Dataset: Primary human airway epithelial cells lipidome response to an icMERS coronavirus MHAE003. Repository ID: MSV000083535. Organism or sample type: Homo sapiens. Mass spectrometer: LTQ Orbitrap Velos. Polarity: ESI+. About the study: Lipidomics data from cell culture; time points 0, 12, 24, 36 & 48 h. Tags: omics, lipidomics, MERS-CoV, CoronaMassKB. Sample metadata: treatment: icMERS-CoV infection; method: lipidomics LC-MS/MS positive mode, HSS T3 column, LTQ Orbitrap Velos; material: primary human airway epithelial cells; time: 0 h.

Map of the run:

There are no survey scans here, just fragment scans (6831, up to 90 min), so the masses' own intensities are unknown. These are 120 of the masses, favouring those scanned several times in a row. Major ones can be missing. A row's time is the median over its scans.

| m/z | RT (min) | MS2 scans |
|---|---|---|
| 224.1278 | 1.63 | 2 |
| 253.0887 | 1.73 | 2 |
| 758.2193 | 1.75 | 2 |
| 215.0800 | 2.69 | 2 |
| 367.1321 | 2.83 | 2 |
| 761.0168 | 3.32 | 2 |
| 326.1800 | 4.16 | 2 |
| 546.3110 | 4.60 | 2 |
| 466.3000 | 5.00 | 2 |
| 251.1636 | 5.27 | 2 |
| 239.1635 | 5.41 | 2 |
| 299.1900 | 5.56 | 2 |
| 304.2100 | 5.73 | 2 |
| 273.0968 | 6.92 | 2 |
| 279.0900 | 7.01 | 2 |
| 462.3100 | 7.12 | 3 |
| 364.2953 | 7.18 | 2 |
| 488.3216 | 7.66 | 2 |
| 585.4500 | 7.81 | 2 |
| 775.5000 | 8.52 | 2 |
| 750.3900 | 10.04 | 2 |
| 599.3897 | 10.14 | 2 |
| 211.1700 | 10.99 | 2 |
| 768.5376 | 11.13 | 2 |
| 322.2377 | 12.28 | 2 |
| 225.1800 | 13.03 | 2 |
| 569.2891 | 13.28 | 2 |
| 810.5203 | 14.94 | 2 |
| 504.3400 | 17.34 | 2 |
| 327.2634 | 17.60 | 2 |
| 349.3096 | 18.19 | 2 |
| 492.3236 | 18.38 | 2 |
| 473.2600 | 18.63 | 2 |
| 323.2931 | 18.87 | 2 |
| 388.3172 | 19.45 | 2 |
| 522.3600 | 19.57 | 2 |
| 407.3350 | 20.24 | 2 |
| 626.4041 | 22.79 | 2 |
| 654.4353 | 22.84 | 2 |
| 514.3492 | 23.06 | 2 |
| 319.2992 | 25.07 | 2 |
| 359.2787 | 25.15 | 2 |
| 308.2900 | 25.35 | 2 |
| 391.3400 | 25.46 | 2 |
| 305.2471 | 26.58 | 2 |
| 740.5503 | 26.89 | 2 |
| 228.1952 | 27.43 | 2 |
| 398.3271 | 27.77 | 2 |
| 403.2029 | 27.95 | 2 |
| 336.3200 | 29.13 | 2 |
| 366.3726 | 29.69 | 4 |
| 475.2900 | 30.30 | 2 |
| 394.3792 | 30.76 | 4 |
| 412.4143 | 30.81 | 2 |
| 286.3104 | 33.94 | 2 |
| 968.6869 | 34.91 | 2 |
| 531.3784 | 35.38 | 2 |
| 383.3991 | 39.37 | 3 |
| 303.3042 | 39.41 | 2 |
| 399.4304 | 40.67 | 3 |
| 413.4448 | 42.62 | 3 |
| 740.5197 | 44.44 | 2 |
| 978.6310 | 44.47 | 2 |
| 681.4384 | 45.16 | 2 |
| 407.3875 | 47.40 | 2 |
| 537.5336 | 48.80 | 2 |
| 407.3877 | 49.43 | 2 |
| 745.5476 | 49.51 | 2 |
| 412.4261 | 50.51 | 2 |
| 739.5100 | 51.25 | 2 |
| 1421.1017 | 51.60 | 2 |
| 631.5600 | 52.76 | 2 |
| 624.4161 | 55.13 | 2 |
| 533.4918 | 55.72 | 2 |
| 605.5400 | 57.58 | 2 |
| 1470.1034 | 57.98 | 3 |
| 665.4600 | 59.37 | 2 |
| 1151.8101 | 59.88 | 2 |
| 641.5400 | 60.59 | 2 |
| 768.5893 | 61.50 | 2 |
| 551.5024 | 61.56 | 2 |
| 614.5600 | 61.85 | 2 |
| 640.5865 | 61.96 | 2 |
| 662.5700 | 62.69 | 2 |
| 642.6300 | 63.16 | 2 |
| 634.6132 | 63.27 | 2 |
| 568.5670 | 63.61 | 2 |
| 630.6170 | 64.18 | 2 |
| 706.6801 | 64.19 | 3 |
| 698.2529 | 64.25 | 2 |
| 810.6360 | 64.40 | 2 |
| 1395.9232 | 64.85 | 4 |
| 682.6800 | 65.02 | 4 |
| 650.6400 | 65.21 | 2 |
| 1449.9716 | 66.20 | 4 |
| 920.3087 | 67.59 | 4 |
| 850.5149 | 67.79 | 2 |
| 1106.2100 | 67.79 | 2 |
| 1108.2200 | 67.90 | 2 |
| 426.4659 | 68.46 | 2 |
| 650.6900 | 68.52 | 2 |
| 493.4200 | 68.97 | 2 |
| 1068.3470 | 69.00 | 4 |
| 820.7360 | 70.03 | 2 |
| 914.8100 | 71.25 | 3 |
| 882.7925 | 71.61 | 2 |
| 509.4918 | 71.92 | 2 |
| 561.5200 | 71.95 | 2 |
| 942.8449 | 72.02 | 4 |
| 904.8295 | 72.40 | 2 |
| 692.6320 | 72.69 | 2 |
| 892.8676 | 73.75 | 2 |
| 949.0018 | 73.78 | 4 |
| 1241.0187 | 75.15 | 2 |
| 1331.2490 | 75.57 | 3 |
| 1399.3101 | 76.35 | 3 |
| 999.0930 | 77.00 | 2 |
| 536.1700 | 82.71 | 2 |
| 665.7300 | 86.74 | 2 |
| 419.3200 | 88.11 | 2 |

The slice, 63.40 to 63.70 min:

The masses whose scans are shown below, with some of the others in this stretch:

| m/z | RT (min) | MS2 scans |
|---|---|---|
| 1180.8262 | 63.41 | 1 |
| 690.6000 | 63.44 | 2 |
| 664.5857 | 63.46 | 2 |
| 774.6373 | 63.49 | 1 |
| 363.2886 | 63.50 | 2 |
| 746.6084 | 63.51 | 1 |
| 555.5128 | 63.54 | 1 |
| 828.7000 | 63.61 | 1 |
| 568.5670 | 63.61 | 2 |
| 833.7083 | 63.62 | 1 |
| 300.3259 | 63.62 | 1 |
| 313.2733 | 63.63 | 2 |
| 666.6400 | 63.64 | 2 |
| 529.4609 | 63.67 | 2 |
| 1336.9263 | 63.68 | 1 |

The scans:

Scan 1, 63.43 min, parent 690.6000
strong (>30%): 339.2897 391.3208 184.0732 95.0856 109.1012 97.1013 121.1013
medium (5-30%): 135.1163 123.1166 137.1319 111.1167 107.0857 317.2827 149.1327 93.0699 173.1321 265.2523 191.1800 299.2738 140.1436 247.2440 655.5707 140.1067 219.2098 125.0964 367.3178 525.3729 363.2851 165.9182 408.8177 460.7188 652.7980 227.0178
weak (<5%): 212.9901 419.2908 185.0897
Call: The fragments point to diacylglycerol: DG 18:1_22:3, C43H76O5, [M+NH4]+. Double-bond positions are not determined.
Peaks:
93.0699 C7H9+
95.0856 C7H11+
97.1013 C7H13+
107.0857 C8H11+
109.1012 C8H13+
111.1167 C8H15+
121.1013 C9H13+
123.1166 C9H15+
125.0964 C8H13O+
135.1163 C10H15+
137.1319 C10H17+
140.1067 C8H14NO+
140.1436 C9H18N+
149.1327 C11H17+
173.1321 C13H17+
191.1800 C14H23+
219.2098 C16H27+
265.2523 C18H33O+
299.2738 C22H35+
317.2827 C22H37O+
339.2897 C21H39O3+
391.3208 C25H43O3+

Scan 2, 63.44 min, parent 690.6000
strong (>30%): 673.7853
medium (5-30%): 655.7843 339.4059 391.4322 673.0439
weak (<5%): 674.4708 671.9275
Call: Composition C43H80NO5+; not identified further. This scan alone may not settle the call. Some main peaks are unassigned, so the spectrum may be mixed.

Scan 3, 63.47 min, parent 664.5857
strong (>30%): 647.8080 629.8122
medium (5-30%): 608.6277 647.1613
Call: Reads as inorganic or metal-containing ion.

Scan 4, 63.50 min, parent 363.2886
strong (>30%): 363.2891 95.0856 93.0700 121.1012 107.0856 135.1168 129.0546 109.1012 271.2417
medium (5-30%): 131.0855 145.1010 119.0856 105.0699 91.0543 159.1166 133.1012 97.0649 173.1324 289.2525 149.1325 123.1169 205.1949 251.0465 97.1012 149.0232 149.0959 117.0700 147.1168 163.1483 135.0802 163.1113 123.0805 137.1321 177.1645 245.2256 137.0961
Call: Composition C23H39O3+; not identified further. Class: Glycerolipids.
Peaks:
91.0543 C7H7+
93.0700 C7H9+
95.0856 C7H11+
97.0649 C6H9O+
97.1012 C7H13+
105.0699 C8H9+
107.0856 C8H11+
109.1012 C8H13+
117.0700 C9H9+
119.0856 C9H11+
121.1012 C9H13+
123.0805 C8H11O+
123.1169 C9H15+
129.0546 C6H9O3+
131.0855 C10H11+
133.1012 C10H13+
135.0802 C9H11O+
135.1168 C10H15+
137.0961 C9H13O+
137.1321 C10H17+
145.1010 C11H13+
147.1168 C11H15+
149.0959 C10H13O+
149.1325 C11H17+
159.1166 C12H15+
163.1113 C11H15O+
163.1483 C12H19+
173.1324 C13H17+ (loss of C10H22O3)
177.1645 C13H21+ (loss of C10H18O3)
205.1949 C15H25+ (loss of C8H14O3)
245.2256 C18H29+ (loss of C5H10O3)
271.2417 C20H31+ (loss of C3H8O3)
289.2525 C20H33O+ (loss of C3H6O2)
363.2891 C23H39O3+ (precursor)

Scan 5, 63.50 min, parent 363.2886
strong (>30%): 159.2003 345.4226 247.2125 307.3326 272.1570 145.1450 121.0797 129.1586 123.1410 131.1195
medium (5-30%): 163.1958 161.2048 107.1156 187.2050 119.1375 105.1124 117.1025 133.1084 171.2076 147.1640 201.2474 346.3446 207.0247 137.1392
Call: Composition C23H39O3+; not identified further. This scan alone may not settle the call. Some main peaks are unassigned, so the spectrum may be mixed.

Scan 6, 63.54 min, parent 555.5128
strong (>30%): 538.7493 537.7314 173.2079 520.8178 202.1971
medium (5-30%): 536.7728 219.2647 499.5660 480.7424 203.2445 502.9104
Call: Reads as inorganic or metal-containing ion.

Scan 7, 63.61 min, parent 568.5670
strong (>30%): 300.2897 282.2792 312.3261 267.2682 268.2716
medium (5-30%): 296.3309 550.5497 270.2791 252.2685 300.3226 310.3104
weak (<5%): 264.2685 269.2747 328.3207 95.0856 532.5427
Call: Likely the lipid Cer 36:0;O2 (C36H73NO3, [M+H]+).
Peaks:
252.2685 C17H34N+
264.2685 C18H34N+
267.2682 C18H35O+
270.2791 C17H36NO+
282.2792 C18H36NO+
296.3309 C20H42N+
300.2897 C18H38NO2+
310.3104 C20H40NO+
312.3261 C20H42NO+

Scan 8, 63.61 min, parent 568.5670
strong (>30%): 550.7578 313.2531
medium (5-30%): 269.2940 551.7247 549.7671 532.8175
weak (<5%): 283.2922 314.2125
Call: Composition C36H74NO3+; not identified further. This scan alone may not settle the call.

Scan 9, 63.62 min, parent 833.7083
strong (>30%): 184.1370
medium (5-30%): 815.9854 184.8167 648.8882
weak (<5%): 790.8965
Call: Best ion formula, uncertain: C47H98N2O7P+. This scan alone may not settle the call.

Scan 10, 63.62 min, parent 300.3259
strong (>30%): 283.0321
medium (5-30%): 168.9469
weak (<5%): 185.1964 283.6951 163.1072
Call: Best ion formula, uncertain: C19H42NO+. This scan alone may not settle the call. Some main peaks are unassigned, so the spectrum may be mixed.

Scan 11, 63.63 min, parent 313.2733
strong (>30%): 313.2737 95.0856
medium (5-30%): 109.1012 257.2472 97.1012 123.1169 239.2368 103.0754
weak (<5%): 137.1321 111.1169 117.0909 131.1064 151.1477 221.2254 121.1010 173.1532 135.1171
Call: Composition C19H37O3+; not identified further. Class: Glycerolipids.
Peaks:
95.0856 C7H11+
97.1012 C7H13+
103.0754 C5H11O2+
109.1012 C8H13+
111.1169 C8H15+
117.0909 C6H13O2+ (loss of C13H24O)
123.1169 C9H15+ (loss of C10H22O3)
131.1064 C7H15O2+ (loss of C12H22O)
137.1321 C10H17+ (loss of C9H20O3)
151.1477 C11H19+ (loss of C8H18O3)
221.2254 C16H29+ (loss of C3H8O3)
239.2368 C16H31O+ (loss of C3H6O2)
257.2472 C16H33O2+ (loss of C3H4O)
313.2737 C19H37O3+ (precursor)

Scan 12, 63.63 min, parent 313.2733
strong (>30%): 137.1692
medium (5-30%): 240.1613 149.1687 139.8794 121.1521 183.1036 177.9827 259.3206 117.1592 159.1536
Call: Composition C19H37O3+; not identified further. This scan alone may not settle the call. Some main peaks are unassigned, so the spectrum may be mixed.

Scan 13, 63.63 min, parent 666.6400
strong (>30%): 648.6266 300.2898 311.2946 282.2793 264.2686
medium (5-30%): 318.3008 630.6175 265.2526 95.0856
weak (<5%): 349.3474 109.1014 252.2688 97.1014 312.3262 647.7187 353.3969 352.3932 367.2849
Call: C42H84NO4+; most likely C42H83NO4 as [M+H]+. No structure assigned. Class: Sphingolipids.
Peaks:
95.0856 C7H11+
97.1014 C7H13+
109.1014 C8H13+
252.2688 C17H34N+
264.2686 C18H34N+
265.2526 C18H33O+
282.2793 C18H36NO+
300.2898 C18H38NO2+
311.2946 C20H39O2+
312.3262 C20H42NO+
318.3008 C18H40NO3+
349.3474 C24H45O+
630.6175 C42H80NO2+ (loss of 2 H2O)
648.6266 C42H82NO3+ (loss of H2O)

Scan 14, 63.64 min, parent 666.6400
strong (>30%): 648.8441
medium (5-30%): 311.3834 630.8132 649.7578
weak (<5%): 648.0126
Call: Reads as inorganic or metal-containing ion.

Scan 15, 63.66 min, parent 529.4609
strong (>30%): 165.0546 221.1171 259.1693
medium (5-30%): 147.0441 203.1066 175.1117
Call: Tentatively CCCCCCCCCCCCCCCCCCOC(=O)C=Cc1cc(C(C)(C)C)c(O)c(C(C)(C)C)c1 or a related isomer (C35H60O3, [M+H]+). Class: Fatty Acyls.
Peaks:
147.0441 C9H7O2+
165.0546 C9H9O3+
175.1117 C12H15O+
203.1066 C13H15O2+
221.1171 C13H17O3+
259.1693 C17H23O2+

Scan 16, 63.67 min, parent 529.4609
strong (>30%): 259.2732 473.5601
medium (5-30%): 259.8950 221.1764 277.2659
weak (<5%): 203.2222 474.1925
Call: Composition C35H61O3+; not identified further. This scan alone may not settle the call. Some main peaks are unassigned, so the spectrum may be mixed.

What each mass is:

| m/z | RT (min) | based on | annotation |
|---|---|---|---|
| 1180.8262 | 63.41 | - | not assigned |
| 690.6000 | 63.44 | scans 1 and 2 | DG 18:1_22:3, C43H76O5 [M+NH4]+ |
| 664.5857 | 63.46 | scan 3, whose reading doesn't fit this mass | not assigned |
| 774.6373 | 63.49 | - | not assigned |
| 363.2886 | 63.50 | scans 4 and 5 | C23H39O3+ |
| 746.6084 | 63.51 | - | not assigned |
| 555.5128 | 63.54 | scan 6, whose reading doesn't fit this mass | not assigned |
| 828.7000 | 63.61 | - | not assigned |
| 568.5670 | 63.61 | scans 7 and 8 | likely Cer 36:0;O2, C36H73NO3 [M+H]+ |
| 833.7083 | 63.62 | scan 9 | tentatively C47H98N2O7P+ |
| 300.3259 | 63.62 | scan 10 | tentatively C19H42NO+ (the spectrum may be mixed) |
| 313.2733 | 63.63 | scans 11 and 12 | C19H37O3+ |
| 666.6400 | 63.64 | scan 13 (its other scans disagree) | probably C42H83NO4 [M+H]+ |
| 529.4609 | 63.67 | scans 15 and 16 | tentatively CCCCCCCCCCCCCCCCCCOC(=O)C=Cc1cc(C(C)(C)C)c(O)c(C(C)(C)C)c1 or an isomer, C35H60O3 [M+H]+, usually a lab contaminant |
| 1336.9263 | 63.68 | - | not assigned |